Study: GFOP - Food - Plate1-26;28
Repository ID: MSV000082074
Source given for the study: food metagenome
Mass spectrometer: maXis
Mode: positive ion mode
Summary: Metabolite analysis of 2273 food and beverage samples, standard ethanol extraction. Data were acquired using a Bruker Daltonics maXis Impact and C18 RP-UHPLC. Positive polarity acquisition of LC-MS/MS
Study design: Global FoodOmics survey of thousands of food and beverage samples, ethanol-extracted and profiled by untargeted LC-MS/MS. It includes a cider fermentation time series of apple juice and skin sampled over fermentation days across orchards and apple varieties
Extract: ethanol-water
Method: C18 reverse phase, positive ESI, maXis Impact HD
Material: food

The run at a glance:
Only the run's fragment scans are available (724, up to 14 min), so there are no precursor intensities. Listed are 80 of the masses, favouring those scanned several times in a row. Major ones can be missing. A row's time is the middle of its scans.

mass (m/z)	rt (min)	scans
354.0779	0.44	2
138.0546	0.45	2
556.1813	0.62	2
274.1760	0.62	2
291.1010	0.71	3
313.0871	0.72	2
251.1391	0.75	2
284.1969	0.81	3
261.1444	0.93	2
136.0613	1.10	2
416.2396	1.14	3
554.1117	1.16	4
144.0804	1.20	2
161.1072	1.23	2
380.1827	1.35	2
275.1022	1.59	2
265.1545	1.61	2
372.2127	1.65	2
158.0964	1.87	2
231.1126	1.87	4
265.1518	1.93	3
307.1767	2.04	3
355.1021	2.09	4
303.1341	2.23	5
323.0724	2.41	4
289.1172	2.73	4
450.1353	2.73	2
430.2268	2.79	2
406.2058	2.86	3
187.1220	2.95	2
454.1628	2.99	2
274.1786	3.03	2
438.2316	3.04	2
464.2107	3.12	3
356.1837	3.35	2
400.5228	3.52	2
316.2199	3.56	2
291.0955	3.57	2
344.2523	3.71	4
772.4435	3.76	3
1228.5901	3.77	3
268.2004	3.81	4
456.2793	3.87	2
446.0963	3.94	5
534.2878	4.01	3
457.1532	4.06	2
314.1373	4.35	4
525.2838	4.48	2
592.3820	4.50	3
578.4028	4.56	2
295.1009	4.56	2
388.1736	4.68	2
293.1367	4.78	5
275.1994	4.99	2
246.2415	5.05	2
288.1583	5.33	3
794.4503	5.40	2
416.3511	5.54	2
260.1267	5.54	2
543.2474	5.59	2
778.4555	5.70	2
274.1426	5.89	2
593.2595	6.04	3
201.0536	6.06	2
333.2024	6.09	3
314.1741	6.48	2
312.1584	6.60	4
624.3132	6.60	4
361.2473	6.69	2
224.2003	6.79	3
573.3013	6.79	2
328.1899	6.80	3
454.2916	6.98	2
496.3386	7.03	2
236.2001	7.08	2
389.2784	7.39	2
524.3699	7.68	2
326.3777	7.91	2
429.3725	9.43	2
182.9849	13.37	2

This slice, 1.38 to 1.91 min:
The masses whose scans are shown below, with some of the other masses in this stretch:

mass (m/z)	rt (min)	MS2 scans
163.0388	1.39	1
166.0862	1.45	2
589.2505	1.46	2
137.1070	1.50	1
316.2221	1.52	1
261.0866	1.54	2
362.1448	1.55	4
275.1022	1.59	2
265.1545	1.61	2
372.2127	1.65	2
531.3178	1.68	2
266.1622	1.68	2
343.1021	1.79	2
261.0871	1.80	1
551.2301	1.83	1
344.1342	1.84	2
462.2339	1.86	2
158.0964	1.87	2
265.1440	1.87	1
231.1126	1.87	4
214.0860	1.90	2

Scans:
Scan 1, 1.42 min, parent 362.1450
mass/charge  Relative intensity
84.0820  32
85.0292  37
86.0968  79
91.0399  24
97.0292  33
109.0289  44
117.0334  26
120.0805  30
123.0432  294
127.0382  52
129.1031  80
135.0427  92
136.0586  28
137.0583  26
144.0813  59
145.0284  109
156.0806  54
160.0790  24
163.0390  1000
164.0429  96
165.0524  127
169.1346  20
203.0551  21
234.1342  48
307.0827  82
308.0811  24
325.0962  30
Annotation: C15H24NO9+; most likely C15H20O9 as [M+NH4]+. No structure assigned.
Structure candidates for C15H20O9 [M+NH4]+, most likely first:
  O=C(C=Cc1ccc(O)c(O)c1)OCC(O)C(O)C(O)C(O)CO (in silico): 0.18
  something else: 0.82
Peak formulas, by exact mass:
  234.1342 = C10H20NO5+
  163.0390 = C9H7O3+
  156.0806 = C11H10N+
  145.0284 = C9H5O2+
  135.0427 = C8H7O2+
  127.0382 = C6H7O3+
  123.0432 = C7H7O2+
  109.0289 = C6H5O2+

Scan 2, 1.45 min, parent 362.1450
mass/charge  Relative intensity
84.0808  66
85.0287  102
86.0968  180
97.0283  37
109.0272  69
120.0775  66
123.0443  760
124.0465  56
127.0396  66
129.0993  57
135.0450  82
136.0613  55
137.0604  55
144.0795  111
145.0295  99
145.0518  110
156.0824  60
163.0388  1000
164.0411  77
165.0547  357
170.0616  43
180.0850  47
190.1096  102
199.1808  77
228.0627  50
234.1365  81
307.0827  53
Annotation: C15H24NO9+; most likely C15H20O9 as [M+NH4]+. No structure assigned.
Structure candidates for C15H20O9 [M+NH4]+, most likely first:
  O=C(C=Cc1ccc(O)c(O)c1)OCC(O)C(O)C(O)C(O)CO (in silico): 0.18
  something else: 0.82
Peak formulas, by exact mass:
  228.0627 = C13H10NO3+
  180.0850 = C6H14NO5+
  165.0547 = C9H9O3+
  163.0388 = C9H7O3+
  137.0604 = C8H9O2+
  127.0396 = C6H7O3+
  123.0443 = C7H7O2+
  109.0272 = C6H5O2+
  85.0287 = C4H5O2+

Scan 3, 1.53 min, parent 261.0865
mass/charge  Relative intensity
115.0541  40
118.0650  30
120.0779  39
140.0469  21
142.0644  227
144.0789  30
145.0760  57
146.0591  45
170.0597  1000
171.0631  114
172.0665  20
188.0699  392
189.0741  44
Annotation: Tentatively O=C(O)C1Cc2c([nH]c3ccccc23)C(C(=O)O)N1 (C13H12N2O4, [M+H]+).
Structure candidates for C13H12N2O4 [M+H]+, most likely first:
  O=C(O)C1Cc2c([nH]c3ccccc23)C(C(=O)O)N1: 0.59
  something else: 0.41
Peak formulas, by exact mass:
  188.0699 = C11H10NO2+ loss of C2H3NO2
  170.0597 = C11H8NO+ loss of C2H5NO3
  146.0591 = C9H8NO+
  145.0760 = C9H9N2+
  142.0644 = C10H8N+

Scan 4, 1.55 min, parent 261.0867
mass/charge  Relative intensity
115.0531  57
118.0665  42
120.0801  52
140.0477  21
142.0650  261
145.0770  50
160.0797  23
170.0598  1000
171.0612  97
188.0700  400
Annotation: Tentatively O=C(O)C1Cc2c([nH]c3ccccc23)C(C(=O)O)N1 (C13H12N2O4, [M+H]+).
Structure candidates for C13H12N2O4 [M+H]+, most likely first:
  O=C(O)C1Cc2c([nH]c3ccccc23)C(C(=O)O)N1: 0.59
  something else: 0.41
Peak formulas, by exact mass:
  188.0700 = C11H10NO2+ loss of C2H3NO2
  170.0598 = C11H8NO+ loss of C2H5NO3
  142.0650 = C10H8N+
  120.0801 = C8H10N+
  115.0531 = C9H7+

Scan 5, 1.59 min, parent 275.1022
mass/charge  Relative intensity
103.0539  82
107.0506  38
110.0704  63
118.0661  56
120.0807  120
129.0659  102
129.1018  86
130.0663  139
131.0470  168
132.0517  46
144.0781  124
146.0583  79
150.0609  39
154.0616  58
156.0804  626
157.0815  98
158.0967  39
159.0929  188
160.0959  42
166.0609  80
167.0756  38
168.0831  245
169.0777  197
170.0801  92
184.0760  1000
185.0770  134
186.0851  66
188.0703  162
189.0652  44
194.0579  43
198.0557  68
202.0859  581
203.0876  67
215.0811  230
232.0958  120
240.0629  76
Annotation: Precursor loses HNCO to 232.0958, C2H4O2 to 215.0811. Candidate ion formulas, none certain: C14H15N2O4+, score 0.57. If right, neutral C14H14N2O4, [M+H]+. If C14H15N2O4+: assigned product ions: 240.0629 C14H10NO3+, 232.0958 C13H14NO3+, 215.0811 C12H11N2O2+, 202.0859 C12H12NO2+, 198.0557 C12H8NO2+, 194.0579 C13H8NO+, 189.0652 C10H9N2O2+, 188.0703 C11H10NO2+, 184.0760 C12H10NO+, 156.0804 C11H10N+, 146.0583 C9H8NO+, 129.0659 C5H9N2O2+, 120.0807 C8H10N+, 103.0539 C8H7+.

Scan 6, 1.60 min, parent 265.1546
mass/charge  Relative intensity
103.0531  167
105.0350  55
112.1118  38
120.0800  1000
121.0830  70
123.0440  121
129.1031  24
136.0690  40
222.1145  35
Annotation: [M+H]+ of C14H20N2O3; a weak lead is Phenylalanylvaline, CC(C)C(NC(=O)C(N)Cc1ccccc1)C(=O)O or something close to it.
Peak formulas, by exact mass:
  123.0440 = C7H7O2+
  120.0800 = C8H10N+
  103.0531 = C8H7+

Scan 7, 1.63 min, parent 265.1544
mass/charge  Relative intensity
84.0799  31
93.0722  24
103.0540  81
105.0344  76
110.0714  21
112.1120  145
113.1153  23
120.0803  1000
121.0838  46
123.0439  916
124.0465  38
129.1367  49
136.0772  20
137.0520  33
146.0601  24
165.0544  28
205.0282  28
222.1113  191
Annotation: C14H21N2O3+; most likely C14H20N2O3 as [M+H]+. No structure assigned. Likely class: Carboxylic acids and derivatives.
Peak formulas, by exact mass:
  222.1113 = C12H16NO3+ loss of C2H5N
  129.1367 = C7H17N2+
  123.0439 = C7H7O2+
  120.0803 = C8H10N+
  112.1120 = C7H14N+
  105.0344 = C7H5O+
  103.0540 = C8H7+

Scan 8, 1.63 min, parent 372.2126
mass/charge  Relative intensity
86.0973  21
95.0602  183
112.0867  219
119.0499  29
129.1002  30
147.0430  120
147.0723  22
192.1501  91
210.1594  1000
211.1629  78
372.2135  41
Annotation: C17H30N3O6+; most likely C17H29N3O6 as [M+H]+. No structure assigned.
Structure candidates for C17H29N3O6 [M+H]+, most likely first:
  CCCCCC(=O)NCCc1cncn1C1OC(CO)C(O)C(O)C1O (in silico): 0.13
  something else: 0.87
Peak formulas, by exact mass:
  372.2135 = precursor
  210.1594 = C11H20N3O+
  147.0430 = C9H7O2+
  112.0867 = C5H10N3+
  95.0602 = C5H7N2+

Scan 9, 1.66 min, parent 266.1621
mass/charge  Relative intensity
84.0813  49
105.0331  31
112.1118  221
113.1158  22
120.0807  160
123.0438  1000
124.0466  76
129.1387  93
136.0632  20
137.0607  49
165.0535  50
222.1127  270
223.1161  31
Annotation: Fragments with one fitting formula: 129.1387 C7H17N2+, 120.0807 C8H10N+, 112.1118 C7H14N+. Commonly read as 120.0807 (phenylalanine immonium), though other structures fit.

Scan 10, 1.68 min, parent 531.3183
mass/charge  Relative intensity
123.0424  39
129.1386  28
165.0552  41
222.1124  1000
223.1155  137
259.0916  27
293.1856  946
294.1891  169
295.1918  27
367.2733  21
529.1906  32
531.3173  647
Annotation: [M+H]+ of C28H42N4O6, probably Kukoamine A, O=C(CCc1ccc(O)c(O)c1)NCCCNCCCCNCCCNC(=O)CCc1ccc(O)c(O)c1.
Structure candidates for C28H42N4O6 [M+H]+, most likely first:
  Kukoamine A, O=C(CCc1ccc(O)c(O)c1)NCCCNCCCCNCCCNC(=O)CCc1ccc(O)c(O)c1: 0.79
  Kukoamine B, NCCCN(CCCCNCCCNC(=O)CCc1ccc(O)c(O)c1)C(=O)CCc1ccc(O)c(O)c1: 0.14
  something else: 0.07
Peak formulas, by exact mass:
  531.3173 = precursor
  293.1856 = C16H25N2O3+
  222.1124 = C12H16NO3+
  165.0552 = C9H9O3+

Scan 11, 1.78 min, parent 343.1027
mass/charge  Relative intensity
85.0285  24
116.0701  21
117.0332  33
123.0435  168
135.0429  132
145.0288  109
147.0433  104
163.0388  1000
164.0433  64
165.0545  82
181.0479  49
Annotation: [M+H]+ of C15H18O9; a weak lead is Caffeic acid hexoside, O=C(C=Cc1ccc(O)c(O)c1)OC1OC(CO)C(O)C(O)C1O or something close to it.
Peak formulas, by exact mass:
  181.0479 = C9H9O4+
  165.0545 = C9H9O3+
  163.0388 = C9H7O3+
  147.0433 = C9H7O2+
  145.0288 = C9H5O2+
  135.0429 = C8H7O2+
  123.0435 = C7H7O2+

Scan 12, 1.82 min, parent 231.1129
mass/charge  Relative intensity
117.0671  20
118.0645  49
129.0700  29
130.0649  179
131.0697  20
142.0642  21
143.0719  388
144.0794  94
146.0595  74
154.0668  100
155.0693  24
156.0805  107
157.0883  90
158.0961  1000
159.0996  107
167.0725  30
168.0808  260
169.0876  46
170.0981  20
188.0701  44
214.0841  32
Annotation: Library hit: Tetrahydroharman-3-carboxylic acid; C13H14N2O2; [M+H]+; CC1NC(C(=O)O)Cc2c1[nH]c1ccccc21.
Peak formulas, by exact mass:
  214.0841 = C13H12NO2+ loss of NH3
  188.0701 = C11H10NO2+ loss of C2H5N
  168.0808 = C12H10N+ loss of CH5NO2
  158.0961 = C11H12N+ loss of C2H3NO2
  156.0805 = C11H10N+ loss of C2H5NO2
  146.0595 = C9H8NO+ loss of C4H7NO
  144.0794 = C10H10N+ loss of C3H5NO2
  142.0642 = C10H8N+ loss of C3H7NO2
  130.0649 = C9H8N+ indolylmethyl (quinolinium)
  118.0645 = C8H8N+

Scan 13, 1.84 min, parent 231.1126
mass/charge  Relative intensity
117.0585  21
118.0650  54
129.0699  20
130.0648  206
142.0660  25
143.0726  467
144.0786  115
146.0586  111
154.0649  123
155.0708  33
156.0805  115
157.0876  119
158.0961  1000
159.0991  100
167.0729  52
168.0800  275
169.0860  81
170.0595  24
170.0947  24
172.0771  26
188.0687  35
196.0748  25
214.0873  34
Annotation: Tetrahydroharman-3-carboxylic acid, C13H14N2O2, [M+H]+, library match (level 2). SMILES CC1NC(C(=O)O)Cc2c1[nH]c1ccccc21.
Peak formulas, by exact mass:
  196.0748 = C13H10NO+ loss of H2O + NH3
  188.0687 = C11H10NO2+ loss of C2H5N
  170.0947 = C12H12N+ loss of CH3NO2
  168.0800 = C12H10N+ loss of CH5NO2
  158.0961 = C11H12N+ loss of C2H3NO2
  156.0805 = C11H10N+ loss of C2H5NO2
  154.0649 = C11H8N+ loss of C2H7NO2
  146.0586 = C9H8NO+ loss of C4H7NO
  130.0648 = C9H8N+ indolylmethyl (quinolinium)
  118.0650 = C8H8N+

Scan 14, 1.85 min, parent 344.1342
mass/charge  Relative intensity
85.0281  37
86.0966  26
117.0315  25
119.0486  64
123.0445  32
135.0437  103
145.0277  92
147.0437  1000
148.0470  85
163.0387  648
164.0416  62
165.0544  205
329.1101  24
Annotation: C15H22NO8+; most likely C15H18O8 as [M+NH4]+. No structure assigned.
Peak formulas, by exact mass:
  165.0544 = C9H9O3+
  163.0387 = C9H7O3+
  147.0437 = C9H7O2+
  145.0277 = C9H5O2+
  135.0437 = C8H7O2+
  119.0486 = C8H7O+

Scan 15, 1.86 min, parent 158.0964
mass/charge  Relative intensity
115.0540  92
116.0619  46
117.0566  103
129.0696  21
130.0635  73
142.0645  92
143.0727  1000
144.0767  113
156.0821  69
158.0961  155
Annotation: Composition C11H12N+; not identified further. Possibly formed in the source.
Peak formulas, by exact mass:
  158.0961 = precursor
  142.0645 = C10H8N+ loss of CH4
  130.0635 = C9H8N+ loss of C2H4
  115.0540 = C9H7+ loss of C2H5N

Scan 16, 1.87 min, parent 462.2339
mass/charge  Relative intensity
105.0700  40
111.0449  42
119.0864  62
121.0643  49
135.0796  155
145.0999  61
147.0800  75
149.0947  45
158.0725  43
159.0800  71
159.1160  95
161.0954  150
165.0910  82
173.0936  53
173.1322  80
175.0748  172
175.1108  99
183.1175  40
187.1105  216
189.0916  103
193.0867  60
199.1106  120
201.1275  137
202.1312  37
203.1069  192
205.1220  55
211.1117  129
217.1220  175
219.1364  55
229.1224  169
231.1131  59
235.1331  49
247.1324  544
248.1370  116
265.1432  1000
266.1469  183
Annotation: C21H36NO10+; most likely C21H32O10 as [M+NH4]+. No structure assigned. Likely class: Prenol lipids.
Structure candidates for C21H32O10 [M+NH4]+, most likely first:
  dihydrophaseic acid 4-O-glucoside, CC(C=CC1(O)C2(C)COC1(C)CC(OC1OC(CO)C(O)C(O)C1O)C2)=CC(=O)O: 0.27
  CC1C2(OC3OC(CO)C(O)C(O)C3O)CC34CC(=O)OC3(CC(O)C4C)C1(C)CO2: 0.05
  something else: 0.68
Peak formulas, by exact mass:
  265.1432 = C15H21O4+
  247.1324 = C15H19O3+
  235.1331 = C14H19O3+
  229.1224 = C15H17O2+
  219.1364 = C14H19O2+
  217.1220 = C14H17O2+
  211.1117 = C15H15O+
  205.1220 = C13H17O2+
  203.1069 = C13H15O2+
  201.1275 = C14H17O+
  199.1106 = C14H15O+
  189.0916 = C12H13O2+
  187.1105 = C13H15O+
  175.1108 = C12H15O+
  175.0748 = C11H11O2+
  173.1322 = C13H17+
  165.0910 = C10H13O2+
  161.0954 = C11H13O+
  159.1160 = C12H15+
  159.0800 = C11H11O+
  149.0947 = C10H13O+
  147.0800 = C10H11O+
  145.0999 = C11H13+
  135.0796 = C9H11O+
  121.0643 = C8H9O+
  111.0449 = C6H7O2+
  105.0700 = C8H9+

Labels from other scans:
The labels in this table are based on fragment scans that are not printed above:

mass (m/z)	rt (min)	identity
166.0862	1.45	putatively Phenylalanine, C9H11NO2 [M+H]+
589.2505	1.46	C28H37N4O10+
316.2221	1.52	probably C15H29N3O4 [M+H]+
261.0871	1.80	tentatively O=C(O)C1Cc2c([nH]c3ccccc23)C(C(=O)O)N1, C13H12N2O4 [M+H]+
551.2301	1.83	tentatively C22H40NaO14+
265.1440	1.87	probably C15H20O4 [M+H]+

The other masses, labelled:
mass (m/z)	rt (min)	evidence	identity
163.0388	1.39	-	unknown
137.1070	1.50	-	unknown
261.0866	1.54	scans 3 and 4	tentatively O=C(O)C1Cc2c([nH]c3ccccc23)C(C(=O)O)N1, C13H12N2O4 [M+H]+
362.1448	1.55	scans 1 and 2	probably C15H20O9 [M+NH4]+
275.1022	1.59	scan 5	unknown
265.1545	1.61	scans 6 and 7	tentatively Phenylalanylvaline or an isomer, C14H20N2O3 [M+H]+
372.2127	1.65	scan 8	probably C17H29N3O6 [M+H]+
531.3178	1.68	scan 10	likely Kukoamine A, C28H42N4O6 [M+H]+
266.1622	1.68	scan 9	unknown
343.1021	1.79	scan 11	tentatively Caffeic acid hexoside or an isomer, C15H18O9 [M+H]+
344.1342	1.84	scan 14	probably C15H18O8 [M+NH4]+
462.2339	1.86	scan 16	probably C21H32O10 [M+NH4]+
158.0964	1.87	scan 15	C11H12N+
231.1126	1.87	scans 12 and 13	putatively Tetrahydroharman-3-carboxylic acid, C13H14N2O2 [M+H]+
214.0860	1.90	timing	probably [M+H-NH3]+ of the molecule that gives 231.1126 (putatively Tetrahydroharman-3-carboxylic acid)

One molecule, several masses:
- At 1.87 min, 2 masses probably come from one molecule, putatively Tetrahydroharman-3-carboxylic acid (C13H14N2O2): 231.1126 [M+H]+ and 214.0860 [M+H-NH3]+.